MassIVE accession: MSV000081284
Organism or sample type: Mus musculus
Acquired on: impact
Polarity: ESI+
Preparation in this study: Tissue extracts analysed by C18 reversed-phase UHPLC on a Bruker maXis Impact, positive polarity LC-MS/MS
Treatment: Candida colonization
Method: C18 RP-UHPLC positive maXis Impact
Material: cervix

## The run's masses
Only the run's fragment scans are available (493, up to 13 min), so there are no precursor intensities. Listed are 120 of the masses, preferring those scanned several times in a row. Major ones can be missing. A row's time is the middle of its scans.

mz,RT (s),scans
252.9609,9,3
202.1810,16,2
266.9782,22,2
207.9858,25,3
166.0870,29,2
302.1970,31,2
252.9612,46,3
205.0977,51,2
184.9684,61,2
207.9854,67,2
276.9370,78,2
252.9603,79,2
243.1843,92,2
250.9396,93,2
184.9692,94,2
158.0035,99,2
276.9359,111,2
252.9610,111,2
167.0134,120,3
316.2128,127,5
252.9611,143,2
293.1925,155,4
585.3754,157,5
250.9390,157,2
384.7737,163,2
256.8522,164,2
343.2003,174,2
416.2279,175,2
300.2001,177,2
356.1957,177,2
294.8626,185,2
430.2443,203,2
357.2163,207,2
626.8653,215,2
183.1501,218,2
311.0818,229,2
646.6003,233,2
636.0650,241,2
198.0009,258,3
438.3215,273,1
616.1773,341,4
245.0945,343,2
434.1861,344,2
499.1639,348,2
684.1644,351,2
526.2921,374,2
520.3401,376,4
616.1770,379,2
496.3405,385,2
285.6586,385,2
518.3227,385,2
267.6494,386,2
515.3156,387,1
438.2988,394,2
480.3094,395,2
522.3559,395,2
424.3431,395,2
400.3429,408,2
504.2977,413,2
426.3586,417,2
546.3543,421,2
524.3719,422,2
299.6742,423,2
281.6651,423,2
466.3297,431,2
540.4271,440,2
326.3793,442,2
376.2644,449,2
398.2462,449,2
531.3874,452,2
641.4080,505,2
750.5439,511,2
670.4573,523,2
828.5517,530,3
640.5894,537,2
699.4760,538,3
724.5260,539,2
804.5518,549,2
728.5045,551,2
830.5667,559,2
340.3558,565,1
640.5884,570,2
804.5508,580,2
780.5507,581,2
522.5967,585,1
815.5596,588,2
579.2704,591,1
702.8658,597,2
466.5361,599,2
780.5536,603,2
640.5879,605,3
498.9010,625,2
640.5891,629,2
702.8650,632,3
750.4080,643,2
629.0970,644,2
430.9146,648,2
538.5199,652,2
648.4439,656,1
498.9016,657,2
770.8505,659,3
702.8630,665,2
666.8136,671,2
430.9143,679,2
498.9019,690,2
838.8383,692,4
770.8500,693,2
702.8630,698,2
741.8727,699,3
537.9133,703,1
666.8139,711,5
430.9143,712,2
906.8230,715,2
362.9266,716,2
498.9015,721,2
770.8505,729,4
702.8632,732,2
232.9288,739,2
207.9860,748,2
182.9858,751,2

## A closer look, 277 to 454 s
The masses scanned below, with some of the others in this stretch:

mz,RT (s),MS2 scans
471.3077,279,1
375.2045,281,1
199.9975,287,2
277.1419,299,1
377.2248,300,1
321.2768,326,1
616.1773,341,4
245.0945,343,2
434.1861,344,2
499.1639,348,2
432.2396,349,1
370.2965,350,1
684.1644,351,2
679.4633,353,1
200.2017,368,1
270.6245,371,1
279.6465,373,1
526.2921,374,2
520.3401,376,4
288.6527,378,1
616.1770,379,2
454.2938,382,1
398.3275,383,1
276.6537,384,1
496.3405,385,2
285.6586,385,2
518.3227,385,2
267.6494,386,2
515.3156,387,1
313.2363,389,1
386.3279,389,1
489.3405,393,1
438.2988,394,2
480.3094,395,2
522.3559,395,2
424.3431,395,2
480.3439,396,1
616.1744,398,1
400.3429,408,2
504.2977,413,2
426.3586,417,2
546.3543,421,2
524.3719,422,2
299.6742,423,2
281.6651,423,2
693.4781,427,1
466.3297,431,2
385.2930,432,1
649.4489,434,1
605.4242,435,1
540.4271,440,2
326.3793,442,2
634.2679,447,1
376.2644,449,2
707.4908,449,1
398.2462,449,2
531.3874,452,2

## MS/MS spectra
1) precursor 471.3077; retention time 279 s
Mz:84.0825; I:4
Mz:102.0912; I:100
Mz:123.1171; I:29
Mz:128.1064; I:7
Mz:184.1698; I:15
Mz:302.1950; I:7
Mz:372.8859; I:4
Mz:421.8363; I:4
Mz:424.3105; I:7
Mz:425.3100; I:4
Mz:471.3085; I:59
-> Likely formula C24H42N2O7 ([M+H]+, ion C24H43N2O7+).
Peak formulas, by exact mass: 102.0912 C5H12NO+ | 123.1171 C9H15+ | 184.1698 C11H22NO+ | 471.3085 C24H43N2O7+ precursor

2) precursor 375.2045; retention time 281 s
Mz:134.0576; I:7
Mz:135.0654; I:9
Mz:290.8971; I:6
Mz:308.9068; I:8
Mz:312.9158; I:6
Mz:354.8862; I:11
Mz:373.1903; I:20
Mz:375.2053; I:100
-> Ion formula C22H28N2NaO2+; adduct and structure open. This ion alone may not settle the call.

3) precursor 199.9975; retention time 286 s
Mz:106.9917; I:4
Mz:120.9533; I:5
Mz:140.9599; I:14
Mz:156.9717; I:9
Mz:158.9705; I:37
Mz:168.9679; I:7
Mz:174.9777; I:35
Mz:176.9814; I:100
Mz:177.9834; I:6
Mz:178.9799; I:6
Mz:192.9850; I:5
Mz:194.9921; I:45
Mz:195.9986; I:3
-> Likely inorganic or metal-containing ion.

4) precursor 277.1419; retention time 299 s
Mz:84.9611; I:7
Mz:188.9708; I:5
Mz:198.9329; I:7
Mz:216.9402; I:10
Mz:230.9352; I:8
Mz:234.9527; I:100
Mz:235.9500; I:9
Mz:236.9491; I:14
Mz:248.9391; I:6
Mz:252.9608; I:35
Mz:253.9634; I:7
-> Likely inorganic or metal-containing ion.

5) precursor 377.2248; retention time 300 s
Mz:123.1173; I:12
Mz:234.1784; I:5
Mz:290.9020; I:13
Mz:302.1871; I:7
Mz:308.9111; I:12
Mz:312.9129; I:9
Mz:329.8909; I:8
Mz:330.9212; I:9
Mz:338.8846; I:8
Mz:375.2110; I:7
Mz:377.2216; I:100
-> Tentative composition C24H29N2O2+. This scan alone may not settle the call.

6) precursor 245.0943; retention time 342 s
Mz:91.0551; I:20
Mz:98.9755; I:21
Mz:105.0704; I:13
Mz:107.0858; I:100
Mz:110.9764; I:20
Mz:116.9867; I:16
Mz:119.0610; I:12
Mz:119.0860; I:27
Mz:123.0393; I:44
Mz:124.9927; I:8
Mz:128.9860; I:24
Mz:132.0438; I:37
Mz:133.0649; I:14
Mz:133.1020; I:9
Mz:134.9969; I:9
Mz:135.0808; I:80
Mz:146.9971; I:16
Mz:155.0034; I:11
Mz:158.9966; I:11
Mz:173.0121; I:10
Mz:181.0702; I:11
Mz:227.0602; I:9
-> Low-mass fragments fit 135.0808 C9H11O+, 133.1020 C10H13+, 119.0860 C9H11+, 119.0610 C7H7N2+, 107.0858 C8H11+, 105.0704 C8H9+, 91.0551 C7H7+. Often a marker: 91.0551 (benzyl or tropylium); isomers are possible. No formula scored well. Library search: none.

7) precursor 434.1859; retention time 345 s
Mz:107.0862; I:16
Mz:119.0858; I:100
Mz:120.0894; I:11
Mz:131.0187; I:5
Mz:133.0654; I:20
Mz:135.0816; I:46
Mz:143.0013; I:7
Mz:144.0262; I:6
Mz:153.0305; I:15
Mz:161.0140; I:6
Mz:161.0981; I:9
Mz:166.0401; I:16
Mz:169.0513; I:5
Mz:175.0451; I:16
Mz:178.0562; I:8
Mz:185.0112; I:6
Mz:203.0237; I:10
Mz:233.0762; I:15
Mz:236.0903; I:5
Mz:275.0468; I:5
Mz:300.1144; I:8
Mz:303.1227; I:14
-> Low-mass fragments fit 135.0816 C9H11O+, 119.0858 C9H11+, 107.0862 C8H11+. No formula scored well. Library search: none.

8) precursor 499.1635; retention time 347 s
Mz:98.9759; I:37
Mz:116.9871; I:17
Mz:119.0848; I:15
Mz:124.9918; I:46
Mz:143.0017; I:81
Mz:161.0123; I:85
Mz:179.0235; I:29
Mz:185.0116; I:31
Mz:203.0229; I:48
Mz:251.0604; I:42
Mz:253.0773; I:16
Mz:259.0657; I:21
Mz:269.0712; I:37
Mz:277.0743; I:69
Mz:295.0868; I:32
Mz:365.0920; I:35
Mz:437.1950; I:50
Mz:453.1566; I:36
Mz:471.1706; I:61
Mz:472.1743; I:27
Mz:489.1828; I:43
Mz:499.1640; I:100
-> Likely metal adduct ion.

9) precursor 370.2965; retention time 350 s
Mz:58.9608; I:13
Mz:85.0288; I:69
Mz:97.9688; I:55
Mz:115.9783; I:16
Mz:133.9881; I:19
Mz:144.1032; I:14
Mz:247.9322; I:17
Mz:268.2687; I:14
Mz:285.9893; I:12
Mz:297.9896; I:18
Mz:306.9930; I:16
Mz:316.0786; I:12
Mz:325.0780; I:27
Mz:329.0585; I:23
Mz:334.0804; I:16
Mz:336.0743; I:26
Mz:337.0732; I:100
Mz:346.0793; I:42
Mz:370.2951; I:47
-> Ion formula C21H40NO4+; adduct and structure open. Much of the strong signal is not assigned to this ion.

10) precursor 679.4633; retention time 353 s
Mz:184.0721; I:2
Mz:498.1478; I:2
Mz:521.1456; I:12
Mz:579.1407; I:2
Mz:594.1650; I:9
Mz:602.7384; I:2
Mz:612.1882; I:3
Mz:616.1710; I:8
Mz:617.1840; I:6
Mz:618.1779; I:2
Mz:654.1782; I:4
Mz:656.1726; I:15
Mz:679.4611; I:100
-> Ion formula C33H68NaO12+; adduct and structure open. This ion alone may not settle the call.

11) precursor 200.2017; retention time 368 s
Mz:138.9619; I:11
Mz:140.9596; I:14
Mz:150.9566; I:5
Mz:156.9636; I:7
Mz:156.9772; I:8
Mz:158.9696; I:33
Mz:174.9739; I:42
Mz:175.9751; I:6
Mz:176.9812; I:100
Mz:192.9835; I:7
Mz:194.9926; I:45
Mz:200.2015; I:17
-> Tentative composition C12H26NO+. This scan alone may not settle the call. Much of the strong signal is not assigned to this ion.

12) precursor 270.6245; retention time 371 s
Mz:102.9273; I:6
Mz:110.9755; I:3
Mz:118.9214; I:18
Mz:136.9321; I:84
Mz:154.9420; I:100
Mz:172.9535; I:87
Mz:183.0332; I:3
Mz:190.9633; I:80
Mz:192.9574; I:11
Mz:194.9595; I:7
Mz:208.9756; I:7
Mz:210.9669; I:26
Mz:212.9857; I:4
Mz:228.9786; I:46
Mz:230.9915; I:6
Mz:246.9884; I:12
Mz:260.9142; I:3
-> Likely inorganic or metal-containing ion.

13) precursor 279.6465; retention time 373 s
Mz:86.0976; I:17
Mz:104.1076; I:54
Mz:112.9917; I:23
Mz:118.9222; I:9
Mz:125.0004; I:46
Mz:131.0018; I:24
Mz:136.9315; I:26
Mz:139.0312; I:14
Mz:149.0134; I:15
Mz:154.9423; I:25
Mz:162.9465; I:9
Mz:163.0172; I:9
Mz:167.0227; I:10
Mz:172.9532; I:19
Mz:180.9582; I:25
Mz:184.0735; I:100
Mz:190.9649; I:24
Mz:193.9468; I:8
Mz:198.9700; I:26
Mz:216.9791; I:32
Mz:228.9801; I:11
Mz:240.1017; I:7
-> No formula scored well. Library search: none.

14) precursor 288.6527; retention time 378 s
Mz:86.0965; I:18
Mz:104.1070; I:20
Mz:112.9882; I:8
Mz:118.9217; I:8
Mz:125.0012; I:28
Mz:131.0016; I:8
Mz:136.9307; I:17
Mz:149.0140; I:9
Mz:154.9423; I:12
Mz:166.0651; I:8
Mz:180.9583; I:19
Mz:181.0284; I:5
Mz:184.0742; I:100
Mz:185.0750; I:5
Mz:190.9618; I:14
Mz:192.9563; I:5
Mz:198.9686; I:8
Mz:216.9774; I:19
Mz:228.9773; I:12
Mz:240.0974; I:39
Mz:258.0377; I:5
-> Low-mass fragments fit 86.0965 C5H12N+. No formula scored well. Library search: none.

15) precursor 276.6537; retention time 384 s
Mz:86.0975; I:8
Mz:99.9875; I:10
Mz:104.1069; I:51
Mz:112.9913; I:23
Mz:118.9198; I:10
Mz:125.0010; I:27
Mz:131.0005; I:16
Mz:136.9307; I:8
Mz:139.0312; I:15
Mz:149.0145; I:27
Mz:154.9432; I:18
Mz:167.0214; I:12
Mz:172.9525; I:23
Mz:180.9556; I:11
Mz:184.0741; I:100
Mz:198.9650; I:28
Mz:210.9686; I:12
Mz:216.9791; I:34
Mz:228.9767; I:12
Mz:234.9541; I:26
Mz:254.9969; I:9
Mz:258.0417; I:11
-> No formula scored well. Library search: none.

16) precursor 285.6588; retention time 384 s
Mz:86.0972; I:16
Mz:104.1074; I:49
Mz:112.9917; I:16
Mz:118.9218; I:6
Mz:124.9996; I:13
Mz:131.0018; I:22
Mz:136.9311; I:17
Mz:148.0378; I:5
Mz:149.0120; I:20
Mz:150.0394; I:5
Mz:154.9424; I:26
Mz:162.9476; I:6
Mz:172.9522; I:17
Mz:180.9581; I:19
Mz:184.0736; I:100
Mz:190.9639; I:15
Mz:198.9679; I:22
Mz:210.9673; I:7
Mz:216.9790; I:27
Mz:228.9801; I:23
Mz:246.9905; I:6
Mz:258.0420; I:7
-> Likely inorganic or metal-containing ion. This scan alone may not settle the call.

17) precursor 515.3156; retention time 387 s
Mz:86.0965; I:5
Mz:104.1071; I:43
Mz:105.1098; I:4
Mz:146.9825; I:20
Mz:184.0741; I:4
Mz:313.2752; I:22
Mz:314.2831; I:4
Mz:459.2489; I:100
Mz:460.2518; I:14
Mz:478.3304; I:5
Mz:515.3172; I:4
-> Low-mass fragments fit 104.1071 C5H14NO+, 86.0965 C5H12N+. Often a marker: 104.1071 (choline); isomers are possible. No formula scored well. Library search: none.

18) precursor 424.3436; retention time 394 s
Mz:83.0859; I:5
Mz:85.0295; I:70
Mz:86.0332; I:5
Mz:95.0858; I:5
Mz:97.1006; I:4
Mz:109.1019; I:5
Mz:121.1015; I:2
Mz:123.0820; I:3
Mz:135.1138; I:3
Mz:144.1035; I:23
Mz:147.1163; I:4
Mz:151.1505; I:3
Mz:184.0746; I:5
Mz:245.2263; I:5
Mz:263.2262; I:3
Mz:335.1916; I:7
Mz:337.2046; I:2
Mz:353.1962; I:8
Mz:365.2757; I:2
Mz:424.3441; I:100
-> Ion formula C25H46NO4+; adduct and structure open. This scan alone may not settle the call.
Peak formulas, by exact mass: 83.0859 C6H11+ | 85.0295 C4H5O2+ | 95.0858 C7H11+ | 97.1006 C7H13+ | 109.1019 C8H13+ | 245.2263 C18H29+ | 424.3441 C25H46NO4+ precursor

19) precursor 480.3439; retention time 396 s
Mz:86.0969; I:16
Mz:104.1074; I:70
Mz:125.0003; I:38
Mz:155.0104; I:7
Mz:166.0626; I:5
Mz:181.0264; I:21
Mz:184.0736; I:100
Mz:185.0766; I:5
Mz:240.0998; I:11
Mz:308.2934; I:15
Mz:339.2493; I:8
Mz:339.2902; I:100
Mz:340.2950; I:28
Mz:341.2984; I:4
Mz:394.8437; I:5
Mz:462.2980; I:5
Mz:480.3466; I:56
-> Likely formula C24H50NO6P ([M+H]+, ion C24H51NO6P+). Class: Glycerophospholipids.
Peak formulas, by exact mass: 86.0969 C5H12N+ | 104.1074 C5H14NO+ | 125.0003 C2H6O4P+ | 155.0104 C3H8O5P+ | 166.0626 C5H13NO3P+ | 181.0264 C5H10O5P+ | 184.0736 C5H15NO4P+ | 240.0998 C8H19NO5P+ | 339.2902 C21H39O3+ | 480.3466 C24H51NO6P+ precursor

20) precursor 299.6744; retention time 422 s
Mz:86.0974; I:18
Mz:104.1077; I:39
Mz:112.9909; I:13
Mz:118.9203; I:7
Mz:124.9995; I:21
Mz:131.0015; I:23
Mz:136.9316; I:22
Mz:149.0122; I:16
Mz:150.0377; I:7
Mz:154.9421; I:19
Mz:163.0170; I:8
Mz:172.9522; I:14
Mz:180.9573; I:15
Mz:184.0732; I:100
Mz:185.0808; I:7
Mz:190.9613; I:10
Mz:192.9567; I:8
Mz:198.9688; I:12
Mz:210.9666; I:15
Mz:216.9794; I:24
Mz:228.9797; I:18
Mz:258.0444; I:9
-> Low-mass fragments fit 86.0974 C5H12N+. No formula scored well. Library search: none.

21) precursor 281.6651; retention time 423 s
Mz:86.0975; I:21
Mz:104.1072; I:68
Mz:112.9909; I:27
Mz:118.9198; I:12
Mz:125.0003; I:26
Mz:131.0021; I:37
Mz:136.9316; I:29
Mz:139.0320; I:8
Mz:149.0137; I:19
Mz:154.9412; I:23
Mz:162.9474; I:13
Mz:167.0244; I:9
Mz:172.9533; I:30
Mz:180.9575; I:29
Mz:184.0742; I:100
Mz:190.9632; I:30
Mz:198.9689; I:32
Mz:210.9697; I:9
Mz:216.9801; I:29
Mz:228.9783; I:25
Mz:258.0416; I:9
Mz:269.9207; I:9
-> Likely inorganic or metal-containing ion. This scan alone may not settle the call.

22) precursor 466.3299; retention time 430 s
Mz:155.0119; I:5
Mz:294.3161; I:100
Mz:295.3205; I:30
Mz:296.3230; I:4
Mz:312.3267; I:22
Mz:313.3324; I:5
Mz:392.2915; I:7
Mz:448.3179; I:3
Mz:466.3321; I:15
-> Likely the lipid LPE O-18:1 (C23H48NO6P, [M+H]+). This scan alone may not settle the call.
Peak formulas, by exact mass: 155.0119 C3H8O5P+ | 294.3161 C20H40N+ | 312.3267 C20H42NO+ | 466.3321 C23H49NO6P+ precursor

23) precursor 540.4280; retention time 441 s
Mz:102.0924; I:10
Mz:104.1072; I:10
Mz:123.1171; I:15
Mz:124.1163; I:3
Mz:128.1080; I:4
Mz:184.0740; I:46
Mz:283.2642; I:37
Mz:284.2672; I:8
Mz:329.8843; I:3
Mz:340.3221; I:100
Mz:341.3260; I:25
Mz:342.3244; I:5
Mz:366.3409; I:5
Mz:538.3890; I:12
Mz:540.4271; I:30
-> Low-mass fragments fit 123.1171 C9H15+, 104.1072 C5H14NO+, 102.0924 C5H12NO+. No formula scored well. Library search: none.

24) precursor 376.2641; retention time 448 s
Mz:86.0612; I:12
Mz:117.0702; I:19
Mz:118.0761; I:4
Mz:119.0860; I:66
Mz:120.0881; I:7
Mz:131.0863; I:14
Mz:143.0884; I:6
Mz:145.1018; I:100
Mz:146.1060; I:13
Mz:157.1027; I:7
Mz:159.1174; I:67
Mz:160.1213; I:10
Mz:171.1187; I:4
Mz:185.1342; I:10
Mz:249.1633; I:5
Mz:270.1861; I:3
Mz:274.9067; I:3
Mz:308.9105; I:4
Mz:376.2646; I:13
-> Likely formula C26H33NO ([M+H]+, ion C26H34NO+).
Peak formulas, by exact mass: 86.0612 C4H8NO+ | 117.0702 C9H9+ | 119.0860 C9H11+ | 131.0863 C10H11+ | 145.1018 C11H13+ | 157.1027 C12H13+ | 159.1174 C12H15+ | 376.2646 C26H34NO+ precursor

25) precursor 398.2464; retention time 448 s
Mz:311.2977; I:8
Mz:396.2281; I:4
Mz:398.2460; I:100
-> Comes out with scan 24, and together they fit one molecule, C26H33NO, as [M+H]+ there and [M+Na]+ here. So this ion is probably C26H33NNaO+.

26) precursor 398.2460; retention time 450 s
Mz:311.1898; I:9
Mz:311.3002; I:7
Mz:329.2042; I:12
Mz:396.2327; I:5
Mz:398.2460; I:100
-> Appears at about the same time as scan 24, and the two masses fit one molecule, C26H33NO, as [M+H]+ there and [M+Na]+ here. The ion is then C26H33NNaO+.

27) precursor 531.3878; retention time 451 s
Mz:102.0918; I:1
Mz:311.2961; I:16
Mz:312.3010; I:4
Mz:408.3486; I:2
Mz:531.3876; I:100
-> Likely formula C27H56O8 ([M+Na]+, ion C27H56NaO8+). Class: Organooxygen compounds. This ion alone may not settle the call.
Peak formulas, by exact mass: 311.2961 C20H39O2+ | 531.3876 C27H56NaO8+ precursor

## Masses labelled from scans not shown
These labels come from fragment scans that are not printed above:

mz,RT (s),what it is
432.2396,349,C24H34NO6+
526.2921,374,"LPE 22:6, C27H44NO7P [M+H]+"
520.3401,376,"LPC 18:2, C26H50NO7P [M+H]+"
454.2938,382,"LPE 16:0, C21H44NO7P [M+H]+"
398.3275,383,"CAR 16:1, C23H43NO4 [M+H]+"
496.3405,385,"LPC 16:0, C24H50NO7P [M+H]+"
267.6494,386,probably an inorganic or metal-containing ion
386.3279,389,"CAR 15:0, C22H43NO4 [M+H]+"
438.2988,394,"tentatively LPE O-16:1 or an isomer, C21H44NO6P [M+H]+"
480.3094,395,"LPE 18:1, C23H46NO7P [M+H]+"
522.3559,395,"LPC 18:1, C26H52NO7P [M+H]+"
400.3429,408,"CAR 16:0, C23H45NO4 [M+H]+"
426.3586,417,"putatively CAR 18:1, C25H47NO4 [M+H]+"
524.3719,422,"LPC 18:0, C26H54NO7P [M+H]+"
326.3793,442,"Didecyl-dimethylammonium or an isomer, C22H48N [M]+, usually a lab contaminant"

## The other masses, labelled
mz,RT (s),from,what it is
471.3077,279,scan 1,probably C24H42N2O7 [M+H]+
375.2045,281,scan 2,probably C22H28N2NaO2+
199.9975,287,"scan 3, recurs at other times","probably an inorganic or metal-containing ion (perhaps background, or a peak's tail)"
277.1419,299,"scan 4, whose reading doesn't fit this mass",not assigned
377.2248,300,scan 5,tentatively C24H29N2O2+
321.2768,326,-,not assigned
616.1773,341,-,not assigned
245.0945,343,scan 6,not assigned
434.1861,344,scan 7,not assigned
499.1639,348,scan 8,probably a metal adduct ion
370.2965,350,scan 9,probably C21H40NO4+ (the spectrum may be mixed)
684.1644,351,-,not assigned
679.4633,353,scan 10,probably C33H68NaO12+
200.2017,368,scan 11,tentatively C12H26NO+ (the spectrum may be mixed)
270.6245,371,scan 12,probably an inorganic or metal-containing ion
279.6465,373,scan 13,not assigned
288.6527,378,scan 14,not assigned
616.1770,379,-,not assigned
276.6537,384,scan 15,not assigned
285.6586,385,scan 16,probably an inorganic or metal-containing ion
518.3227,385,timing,probably [M+Na]+ of the molecule that gives 496.3405 (LPC 16:0)
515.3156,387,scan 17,not assigned
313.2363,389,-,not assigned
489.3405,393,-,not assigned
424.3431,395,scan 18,probably C25H46NO4+
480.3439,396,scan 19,probably C24H50NO6P [M+H]+
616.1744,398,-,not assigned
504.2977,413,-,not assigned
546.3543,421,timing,probably [M+Na]+ of the molecule that gives 524.3719 (LPC 18:0)
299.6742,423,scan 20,not assigned
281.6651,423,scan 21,probably an inorganic or metal-containing ion
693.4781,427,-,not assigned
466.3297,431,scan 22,"likely LPE O-18:1, C23H48NO6P [M+H]+"
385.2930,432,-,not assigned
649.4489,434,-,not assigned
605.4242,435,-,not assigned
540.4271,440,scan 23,not assigned
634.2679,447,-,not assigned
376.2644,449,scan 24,probably C26H33NO [M+H]+
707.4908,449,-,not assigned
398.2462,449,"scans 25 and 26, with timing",probably [M+Na]+ of the molecule that gives 376.2644 (C26H33NO)
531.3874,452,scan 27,probably C27H56O8 [M+Na]+

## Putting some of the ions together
- At 385 s, 2 masses probably come from one molecule, LPC 16:0 (C24H50NO7P): 496.3405 [M+H]+ and 518.3227 [M+Na]+.
- At 422 s, 2 masses probably come from one molecule, LPC 18:0 (C26H54NO7P): 524.3719 [M+H]+ and 546.3543 [M+Na]+.
- At 449 s, 2 masses probably come from one molecule, C26H33NO: 376.2644 [M+H]+ and 398.2462 [M+Na]+.